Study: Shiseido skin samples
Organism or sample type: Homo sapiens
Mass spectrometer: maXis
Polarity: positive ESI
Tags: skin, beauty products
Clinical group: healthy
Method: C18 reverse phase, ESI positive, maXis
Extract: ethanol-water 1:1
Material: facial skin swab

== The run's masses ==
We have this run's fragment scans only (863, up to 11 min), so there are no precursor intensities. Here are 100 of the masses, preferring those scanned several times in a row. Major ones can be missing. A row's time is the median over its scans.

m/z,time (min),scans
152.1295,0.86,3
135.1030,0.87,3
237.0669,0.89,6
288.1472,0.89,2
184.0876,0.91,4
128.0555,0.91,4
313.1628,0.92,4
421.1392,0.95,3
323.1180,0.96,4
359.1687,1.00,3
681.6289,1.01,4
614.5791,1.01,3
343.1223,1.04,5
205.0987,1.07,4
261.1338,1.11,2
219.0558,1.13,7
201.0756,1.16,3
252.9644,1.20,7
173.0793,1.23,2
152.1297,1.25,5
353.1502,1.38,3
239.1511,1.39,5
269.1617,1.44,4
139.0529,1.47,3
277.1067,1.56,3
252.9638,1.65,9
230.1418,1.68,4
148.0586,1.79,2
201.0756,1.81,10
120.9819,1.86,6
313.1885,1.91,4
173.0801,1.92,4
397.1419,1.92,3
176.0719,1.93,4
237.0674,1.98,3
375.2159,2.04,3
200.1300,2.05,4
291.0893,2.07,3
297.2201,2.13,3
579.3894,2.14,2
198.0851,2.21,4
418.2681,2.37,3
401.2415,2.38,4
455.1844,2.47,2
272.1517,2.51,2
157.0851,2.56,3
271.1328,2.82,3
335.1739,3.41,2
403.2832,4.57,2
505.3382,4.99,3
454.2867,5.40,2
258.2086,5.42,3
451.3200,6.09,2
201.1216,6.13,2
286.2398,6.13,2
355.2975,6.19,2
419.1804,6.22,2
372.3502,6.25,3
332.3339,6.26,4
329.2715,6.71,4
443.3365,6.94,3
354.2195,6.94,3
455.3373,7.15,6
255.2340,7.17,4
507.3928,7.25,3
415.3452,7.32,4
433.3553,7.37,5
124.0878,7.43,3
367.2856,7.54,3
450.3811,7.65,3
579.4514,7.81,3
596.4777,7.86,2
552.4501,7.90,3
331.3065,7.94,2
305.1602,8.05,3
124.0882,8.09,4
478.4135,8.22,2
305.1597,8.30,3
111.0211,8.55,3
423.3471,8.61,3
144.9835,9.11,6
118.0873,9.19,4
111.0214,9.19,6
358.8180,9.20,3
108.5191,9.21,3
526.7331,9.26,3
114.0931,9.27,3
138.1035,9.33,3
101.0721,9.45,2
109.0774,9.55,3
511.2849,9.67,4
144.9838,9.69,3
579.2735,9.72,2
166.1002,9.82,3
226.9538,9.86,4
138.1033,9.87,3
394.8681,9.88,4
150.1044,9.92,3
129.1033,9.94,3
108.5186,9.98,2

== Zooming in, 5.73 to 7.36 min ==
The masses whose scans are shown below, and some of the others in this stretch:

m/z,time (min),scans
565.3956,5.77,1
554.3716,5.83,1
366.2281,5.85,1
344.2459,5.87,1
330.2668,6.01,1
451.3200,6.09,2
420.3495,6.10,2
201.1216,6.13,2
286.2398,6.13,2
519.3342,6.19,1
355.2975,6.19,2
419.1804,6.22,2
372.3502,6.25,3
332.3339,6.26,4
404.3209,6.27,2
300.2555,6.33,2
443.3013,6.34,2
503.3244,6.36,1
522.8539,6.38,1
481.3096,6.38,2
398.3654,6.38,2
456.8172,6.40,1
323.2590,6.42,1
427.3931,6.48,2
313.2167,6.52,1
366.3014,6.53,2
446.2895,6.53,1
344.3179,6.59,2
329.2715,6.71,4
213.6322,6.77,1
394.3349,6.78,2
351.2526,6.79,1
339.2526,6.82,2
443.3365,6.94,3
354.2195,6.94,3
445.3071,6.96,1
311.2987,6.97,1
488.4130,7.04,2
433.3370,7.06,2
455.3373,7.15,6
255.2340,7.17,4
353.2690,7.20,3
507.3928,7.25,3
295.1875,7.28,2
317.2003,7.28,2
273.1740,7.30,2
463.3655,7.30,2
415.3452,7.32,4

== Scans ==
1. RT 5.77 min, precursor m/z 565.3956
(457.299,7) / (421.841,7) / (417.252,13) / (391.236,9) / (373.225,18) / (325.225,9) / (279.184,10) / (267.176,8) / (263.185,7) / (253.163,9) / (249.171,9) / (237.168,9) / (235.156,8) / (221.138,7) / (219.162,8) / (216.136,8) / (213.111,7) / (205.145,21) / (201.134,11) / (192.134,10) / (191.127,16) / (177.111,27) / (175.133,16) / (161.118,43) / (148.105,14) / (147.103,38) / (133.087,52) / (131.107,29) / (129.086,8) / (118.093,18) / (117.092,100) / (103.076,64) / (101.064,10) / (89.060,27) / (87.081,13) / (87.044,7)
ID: Fragments with one fitting formula: 89.060 C4H9O2+, 87.044 C4H7O2+. Possible markers: 89.060 (polyethylene glycol unit). Formula: undetermined. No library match.

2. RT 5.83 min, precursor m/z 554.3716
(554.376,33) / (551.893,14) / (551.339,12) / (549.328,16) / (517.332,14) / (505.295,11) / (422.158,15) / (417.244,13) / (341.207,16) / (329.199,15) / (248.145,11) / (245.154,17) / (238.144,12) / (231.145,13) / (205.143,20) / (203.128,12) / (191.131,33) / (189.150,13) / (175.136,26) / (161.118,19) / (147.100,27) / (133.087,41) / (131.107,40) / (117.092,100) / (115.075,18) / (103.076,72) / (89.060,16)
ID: Fragments with one fitting formula: 89.060 C4H9O2+. Possible markers: 89.060 (polyethylene glycol unit). Tentative formulas, best first: C30H52NO8+ 0.19. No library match.

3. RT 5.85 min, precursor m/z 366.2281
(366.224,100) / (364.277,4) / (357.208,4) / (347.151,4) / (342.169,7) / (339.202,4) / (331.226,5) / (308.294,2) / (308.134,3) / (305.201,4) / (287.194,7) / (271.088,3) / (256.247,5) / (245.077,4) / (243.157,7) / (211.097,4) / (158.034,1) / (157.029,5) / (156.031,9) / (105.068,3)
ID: Best ion formula, uncertain: C18H33NNaO5+. Another ion of the same compound would help confirm this.

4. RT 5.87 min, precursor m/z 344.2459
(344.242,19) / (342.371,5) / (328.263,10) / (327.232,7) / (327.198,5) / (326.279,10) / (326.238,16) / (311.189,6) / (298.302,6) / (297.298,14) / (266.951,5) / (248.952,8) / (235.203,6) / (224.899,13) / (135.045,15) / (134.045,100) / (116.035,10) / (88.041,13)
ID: [M+H]+ of C18H33NO5; a weak lead is N-Myristoyl Aspartic acid, CCCCCCCCCCCCCC(=O)NC(CC(=O)O)C(=O)O or something close to it.
Fragment ions: 88.041 = C3H6NO2+; 116.035 = C4H6NO3+; 134.045 = C4H8NO4+; 135.045 = C8H7O2+; 344.242 = C18H34NO5+ (precursor)

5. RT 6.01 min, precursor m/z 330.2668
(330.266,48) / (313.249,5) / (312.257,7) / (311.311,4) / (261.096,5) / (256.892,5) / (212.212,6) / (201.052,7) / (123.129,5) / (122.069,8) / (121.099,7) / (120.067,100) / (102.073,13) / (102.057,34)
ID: Tentative formulas, best first: C18H36NO4+ 0.61. Top candidate: [M+H]+ of C18H35NO4. Under C18H36NO4+: assigned product ions: 312.257 C18H34NO3+, 120.067 C4H10NO3+, 102.057 C4H8NO2+. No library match.

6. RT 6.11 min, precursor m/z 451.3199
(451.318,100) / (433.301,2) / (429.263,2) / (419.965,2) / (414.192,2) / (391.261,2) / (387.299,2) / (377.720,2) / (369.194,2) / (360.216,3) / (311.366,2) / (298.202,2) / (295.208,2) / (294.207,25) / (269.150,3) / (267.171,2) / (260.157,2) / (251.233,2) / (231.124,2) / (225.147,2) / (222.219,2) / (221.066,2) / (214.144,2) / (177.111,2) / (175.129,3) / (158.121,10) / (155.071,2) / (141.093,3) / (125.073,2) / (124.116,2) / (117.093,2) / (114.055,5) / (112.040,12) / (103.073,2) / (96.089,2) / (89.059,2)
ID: Fragments with one fitting formula: 112.040 C5H6NO2+, 89.059 C4H9O2+. Formula: undetermined. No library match.

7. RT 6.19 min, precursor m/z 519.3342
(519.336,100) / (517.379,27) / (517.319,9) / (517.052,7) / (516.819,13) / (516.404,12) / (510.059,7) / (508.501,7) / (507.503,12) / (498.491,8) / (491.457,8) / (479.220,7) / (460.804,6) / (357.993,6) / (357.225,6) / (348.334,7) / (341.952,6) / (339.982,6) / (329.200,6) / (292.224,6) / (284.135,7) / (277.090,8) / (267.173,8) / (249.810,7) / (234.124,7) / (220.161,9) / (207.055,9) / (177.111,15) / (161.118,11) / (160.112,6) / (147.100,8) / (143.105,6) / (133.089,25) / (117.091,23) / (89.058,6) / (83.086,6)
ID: Fragments with one fitting formula: 89.058 C4H9O2+, 83.086 C6H11+. Possible markers: 89.058 (polyethylene glycol unit). Formula: undetermined. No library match.

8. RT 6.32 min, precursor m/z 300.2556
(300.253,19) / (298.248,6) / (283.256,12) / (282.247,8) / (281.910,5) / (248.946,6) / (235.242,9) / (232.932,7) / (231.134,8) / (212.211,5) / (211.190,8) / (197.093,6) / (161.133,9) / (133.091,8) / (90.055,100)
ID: Ion C17H34NO3+, likely [M+H]+ of C17H33NO3; structure open.
Fragment ions: 90.055 = C3H8NO2+; 161.133 = C12H17+; 300.253 = C17H34NO3+ (precursor)

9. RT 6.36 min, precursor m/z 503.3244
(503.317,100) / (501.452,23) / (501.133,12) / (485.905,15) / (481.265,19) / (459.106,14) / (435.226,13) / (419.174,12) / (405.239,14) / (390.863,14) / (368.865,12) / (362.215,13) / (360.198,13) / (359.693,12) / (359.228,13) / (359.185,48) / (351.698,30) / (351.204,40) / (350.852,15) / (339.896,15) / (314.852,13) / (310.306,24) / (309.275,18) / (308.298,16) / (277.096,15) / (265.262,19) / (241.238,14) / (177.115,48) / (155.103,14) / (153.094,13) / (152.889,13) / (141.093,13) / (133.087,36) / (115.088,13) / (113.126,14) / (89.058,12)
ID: Fragments with one fitting formula: 115.088 C5H11N2O+, 89.058 C4H9O2+. Possible markers: 89.058 (polyethylene glycol unit). Formula: undetermined. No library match.

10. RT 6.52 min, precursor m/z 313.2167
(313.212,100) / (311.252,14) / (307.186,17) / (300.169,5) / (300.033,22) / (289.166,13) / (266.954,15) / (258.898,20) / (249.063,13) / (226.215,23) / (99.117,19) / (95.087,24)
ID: Fragments with one fitting formula: 99.117 C7H15+, 95.087 C7H11+. Formula: undetermined. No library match.

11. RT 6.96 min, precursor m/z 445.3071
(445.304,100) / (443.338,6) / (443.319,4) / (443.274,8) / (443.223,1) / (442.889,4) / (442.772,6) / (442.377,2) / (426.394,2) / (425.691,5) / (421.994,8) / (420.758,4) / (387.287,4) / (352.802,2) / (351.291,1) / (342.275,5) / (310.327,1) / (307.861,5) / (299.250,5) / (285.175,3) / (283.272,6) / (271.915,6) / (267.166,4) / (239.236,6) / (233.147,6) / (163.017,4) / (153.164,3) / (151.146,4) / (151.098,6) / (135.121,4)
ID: Precursor loses C6H10O4 to 299.250. Fragments with one fitting formula: 153.164 C11H21+. Formula: undetermined. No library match.

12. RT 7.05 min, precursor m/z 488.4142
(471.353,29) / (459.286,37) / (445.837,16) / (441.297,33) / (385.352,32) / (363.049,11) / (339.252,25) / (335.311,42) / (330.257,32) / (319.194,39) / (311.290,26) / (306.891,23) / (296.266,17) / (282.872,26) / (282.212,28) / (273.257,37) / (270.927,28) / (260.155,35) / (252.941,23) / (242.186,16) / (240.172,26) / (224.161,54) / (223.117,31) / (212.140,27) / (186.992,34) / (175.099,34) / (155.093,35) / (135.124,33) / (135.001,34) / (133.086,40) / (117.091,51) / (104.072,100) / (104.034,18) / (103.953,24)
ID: Fragments with one fitting formula: 104.072 C4H10NO2+, 104.034 C3H6NO3+. Formula: undetermined. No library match.

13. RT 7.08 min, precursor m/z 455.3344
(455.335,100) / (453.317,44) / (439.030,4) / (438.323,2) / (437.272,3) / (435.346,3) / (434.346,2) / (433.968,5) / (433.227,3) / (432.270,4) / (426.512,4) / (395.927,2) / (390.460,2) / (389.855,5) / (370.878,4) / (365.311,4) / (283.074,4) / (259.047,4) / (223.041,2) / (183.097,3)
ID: Best ion formula, uncertain: C24H48NaO6+. Another ion of the same compound would help confirm this.

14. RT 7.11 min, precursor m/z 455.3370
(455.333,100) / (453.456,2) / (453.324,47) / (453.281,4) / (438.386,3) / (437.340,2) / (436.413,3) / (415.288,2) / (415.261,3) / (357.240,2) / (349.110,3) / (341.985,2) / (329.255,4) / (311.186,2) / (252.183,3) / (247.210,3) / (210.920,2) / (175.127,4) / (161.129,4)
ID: Best ion formula, uncertain: C24H48NaO6+. Another ion of the same compound would help confirm this.

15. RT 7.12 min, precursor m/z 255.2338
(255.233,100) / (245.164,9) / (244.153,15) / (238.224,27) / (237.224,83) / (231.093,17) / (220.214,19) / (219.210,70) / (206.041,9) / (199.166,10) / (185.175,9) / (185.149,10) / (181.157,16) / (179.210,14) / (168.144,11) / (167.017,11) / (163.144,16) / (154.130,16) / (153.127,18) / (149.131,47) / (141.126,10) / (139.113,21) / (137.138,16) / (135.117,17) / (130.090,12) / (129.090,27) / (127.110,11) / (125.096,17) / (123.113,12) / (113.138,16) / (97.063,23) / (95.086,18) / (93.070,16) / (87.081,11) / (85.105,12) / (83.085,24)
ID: Tentatively the lipid FA 16:1 (C16H30O2, [M+H]+).
Fragment ions: 83.085 = C6H11+; 87.081 = C5H11O+; 93.070 = C7H9+; 95.086 = C7H11+; 97.063 = C6H9O+; 125.096 = C8H13O+; 127.110 = C8H15O+; 129.090 = C7H13O2+; 135.117 = C10H15+; 139.113 = C9H15O+; 141.126 = C9H17O+; 153.127 = C10H17O+; 181.157 = C12H21O+; 219.210 = C16H27+; 237.224 = C16H29O+; 255.233 = C16H31O2+ (precursor)

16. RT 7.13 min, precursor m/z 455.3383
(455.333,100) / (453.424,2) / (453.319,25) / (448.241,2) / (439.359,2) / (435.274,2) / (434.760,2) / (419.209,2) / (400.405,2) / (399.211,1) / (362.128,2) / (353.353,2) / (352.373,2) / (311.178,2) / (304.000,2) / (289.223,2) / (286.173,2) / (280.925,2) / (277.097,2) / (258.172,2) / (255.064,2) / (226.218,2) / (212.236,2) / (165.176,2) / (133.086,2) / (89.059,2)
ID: Best ion formula, uncertain: C24H48NaO6+. Another ion of the same compound would help confirm this.

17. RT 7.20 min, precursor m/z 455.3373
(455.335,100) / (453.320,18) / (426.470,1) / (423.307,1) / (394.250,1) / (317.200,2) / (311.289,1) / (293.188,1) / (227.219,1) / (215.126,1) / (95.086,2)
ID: Best ion formula, uncertain: C24H48NaO6+. Another ion of the same compound would help confirm this.

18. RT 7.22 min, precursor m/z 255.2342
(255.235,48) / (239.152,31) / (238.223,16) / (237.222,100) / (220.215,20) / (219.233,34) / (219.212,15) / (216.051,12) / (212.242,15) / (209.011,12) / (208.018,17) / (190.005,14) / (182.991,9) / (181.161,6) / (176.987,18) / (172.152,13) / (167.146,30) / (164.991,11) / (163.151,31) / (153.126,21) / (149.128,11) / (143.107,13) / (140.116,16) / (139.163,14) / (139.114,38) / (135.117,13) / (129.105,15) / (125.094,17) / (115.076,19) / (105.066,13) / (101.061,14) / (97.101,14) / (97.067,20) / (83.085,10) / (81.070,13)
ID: Best ion formula, uncertain: C16H31O2+.

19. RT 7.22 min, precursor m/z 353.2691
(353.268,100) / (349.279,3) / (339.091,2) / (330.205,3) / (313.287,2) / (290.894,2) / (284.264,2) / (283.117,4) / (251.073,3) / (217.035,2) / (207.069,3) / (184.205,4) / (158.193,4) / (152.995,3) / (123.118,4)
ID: Composition C19H38NaO4+; not identified further. Another ion of the same compound would help confirm this.

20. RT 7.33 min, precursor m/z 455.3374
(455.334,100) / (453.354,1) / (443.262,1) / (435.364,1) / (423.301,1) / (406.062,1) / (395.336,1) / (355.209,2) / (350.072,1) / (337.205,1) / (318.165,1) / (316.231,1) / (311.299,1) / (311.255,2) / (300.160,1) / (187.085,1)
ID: Composition C24H48NaO6+; not identified further. Another ion of the same compound would help confirm this.

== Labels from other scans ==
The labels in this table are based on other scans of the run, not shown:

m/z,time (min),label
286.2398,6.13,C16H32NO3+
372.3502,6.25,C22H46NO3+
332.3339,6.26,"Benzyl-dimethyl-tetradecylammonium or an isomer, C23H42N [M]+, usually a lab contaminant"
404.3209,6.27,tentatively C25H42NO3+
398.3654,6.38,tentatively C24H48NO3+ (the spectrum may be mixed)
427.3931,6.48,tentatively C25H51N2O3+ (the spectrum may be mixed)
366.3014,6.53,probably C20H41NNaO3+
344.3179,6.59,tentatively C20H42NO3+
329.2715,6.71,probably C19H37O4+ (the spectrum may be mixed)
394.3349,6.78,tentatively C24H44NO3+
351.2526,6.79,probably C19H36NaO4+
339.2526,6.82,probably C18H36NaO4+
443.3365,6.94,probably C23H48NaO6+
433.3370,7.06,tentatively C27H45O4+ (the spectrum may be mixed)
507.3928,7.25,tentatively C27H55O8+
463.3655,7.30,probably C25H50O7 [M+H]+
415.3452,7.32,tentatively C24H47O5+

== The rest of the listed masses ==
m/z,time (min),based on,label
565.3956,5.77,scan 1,not assigned
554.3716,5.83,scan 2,not assigned
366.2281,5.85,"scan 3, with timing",probably [M+Na]+ of the molecule that gives 344.2459 (tentatively N-Myristoyl Aspartic acid or an isomer)
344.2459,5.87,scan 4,"tentatively N-Myristoyl Aspartic acid or an isomer, C18H33NO5 [M+H]+"
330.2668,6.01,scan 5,not assigned
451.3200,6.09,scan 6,not assigned
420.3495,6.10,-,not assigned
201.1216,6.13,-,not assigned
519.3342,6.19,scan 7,not assigned
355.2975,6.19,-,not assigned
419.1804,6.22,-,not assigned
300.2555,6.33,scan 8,probably C17H33NO3 [M+H]+
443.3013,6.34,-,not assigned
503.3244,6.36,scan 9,not assigned
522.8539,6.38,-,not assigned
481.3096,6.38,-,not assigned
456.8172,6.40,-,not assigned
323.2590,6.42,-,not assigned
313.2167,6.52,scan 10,not assigned
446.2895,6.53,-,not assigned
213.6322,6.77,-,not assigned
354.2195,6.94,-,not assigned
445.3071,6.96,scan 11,not assigned
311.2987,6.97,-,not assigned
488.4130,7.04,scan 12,not assigned
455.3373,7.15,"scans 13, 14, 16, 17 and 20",tentatively C24H48NaO6+
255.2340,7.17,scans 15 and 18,"tentatively FA 16:1, C16H30O2 [M+H]+"
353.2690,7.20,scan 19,probably C19H38NaO4+
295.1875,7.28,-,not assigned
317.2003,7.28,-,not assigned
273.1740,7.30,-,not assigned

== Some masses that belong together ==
- At 5.87 min, 2 masses probably come from one molecule, tentatively N-Myristoyl Aspartic acid or an isomer (C18H33NO5): 344.2459 [M+H]+ and 366.2281 [M+Na]+.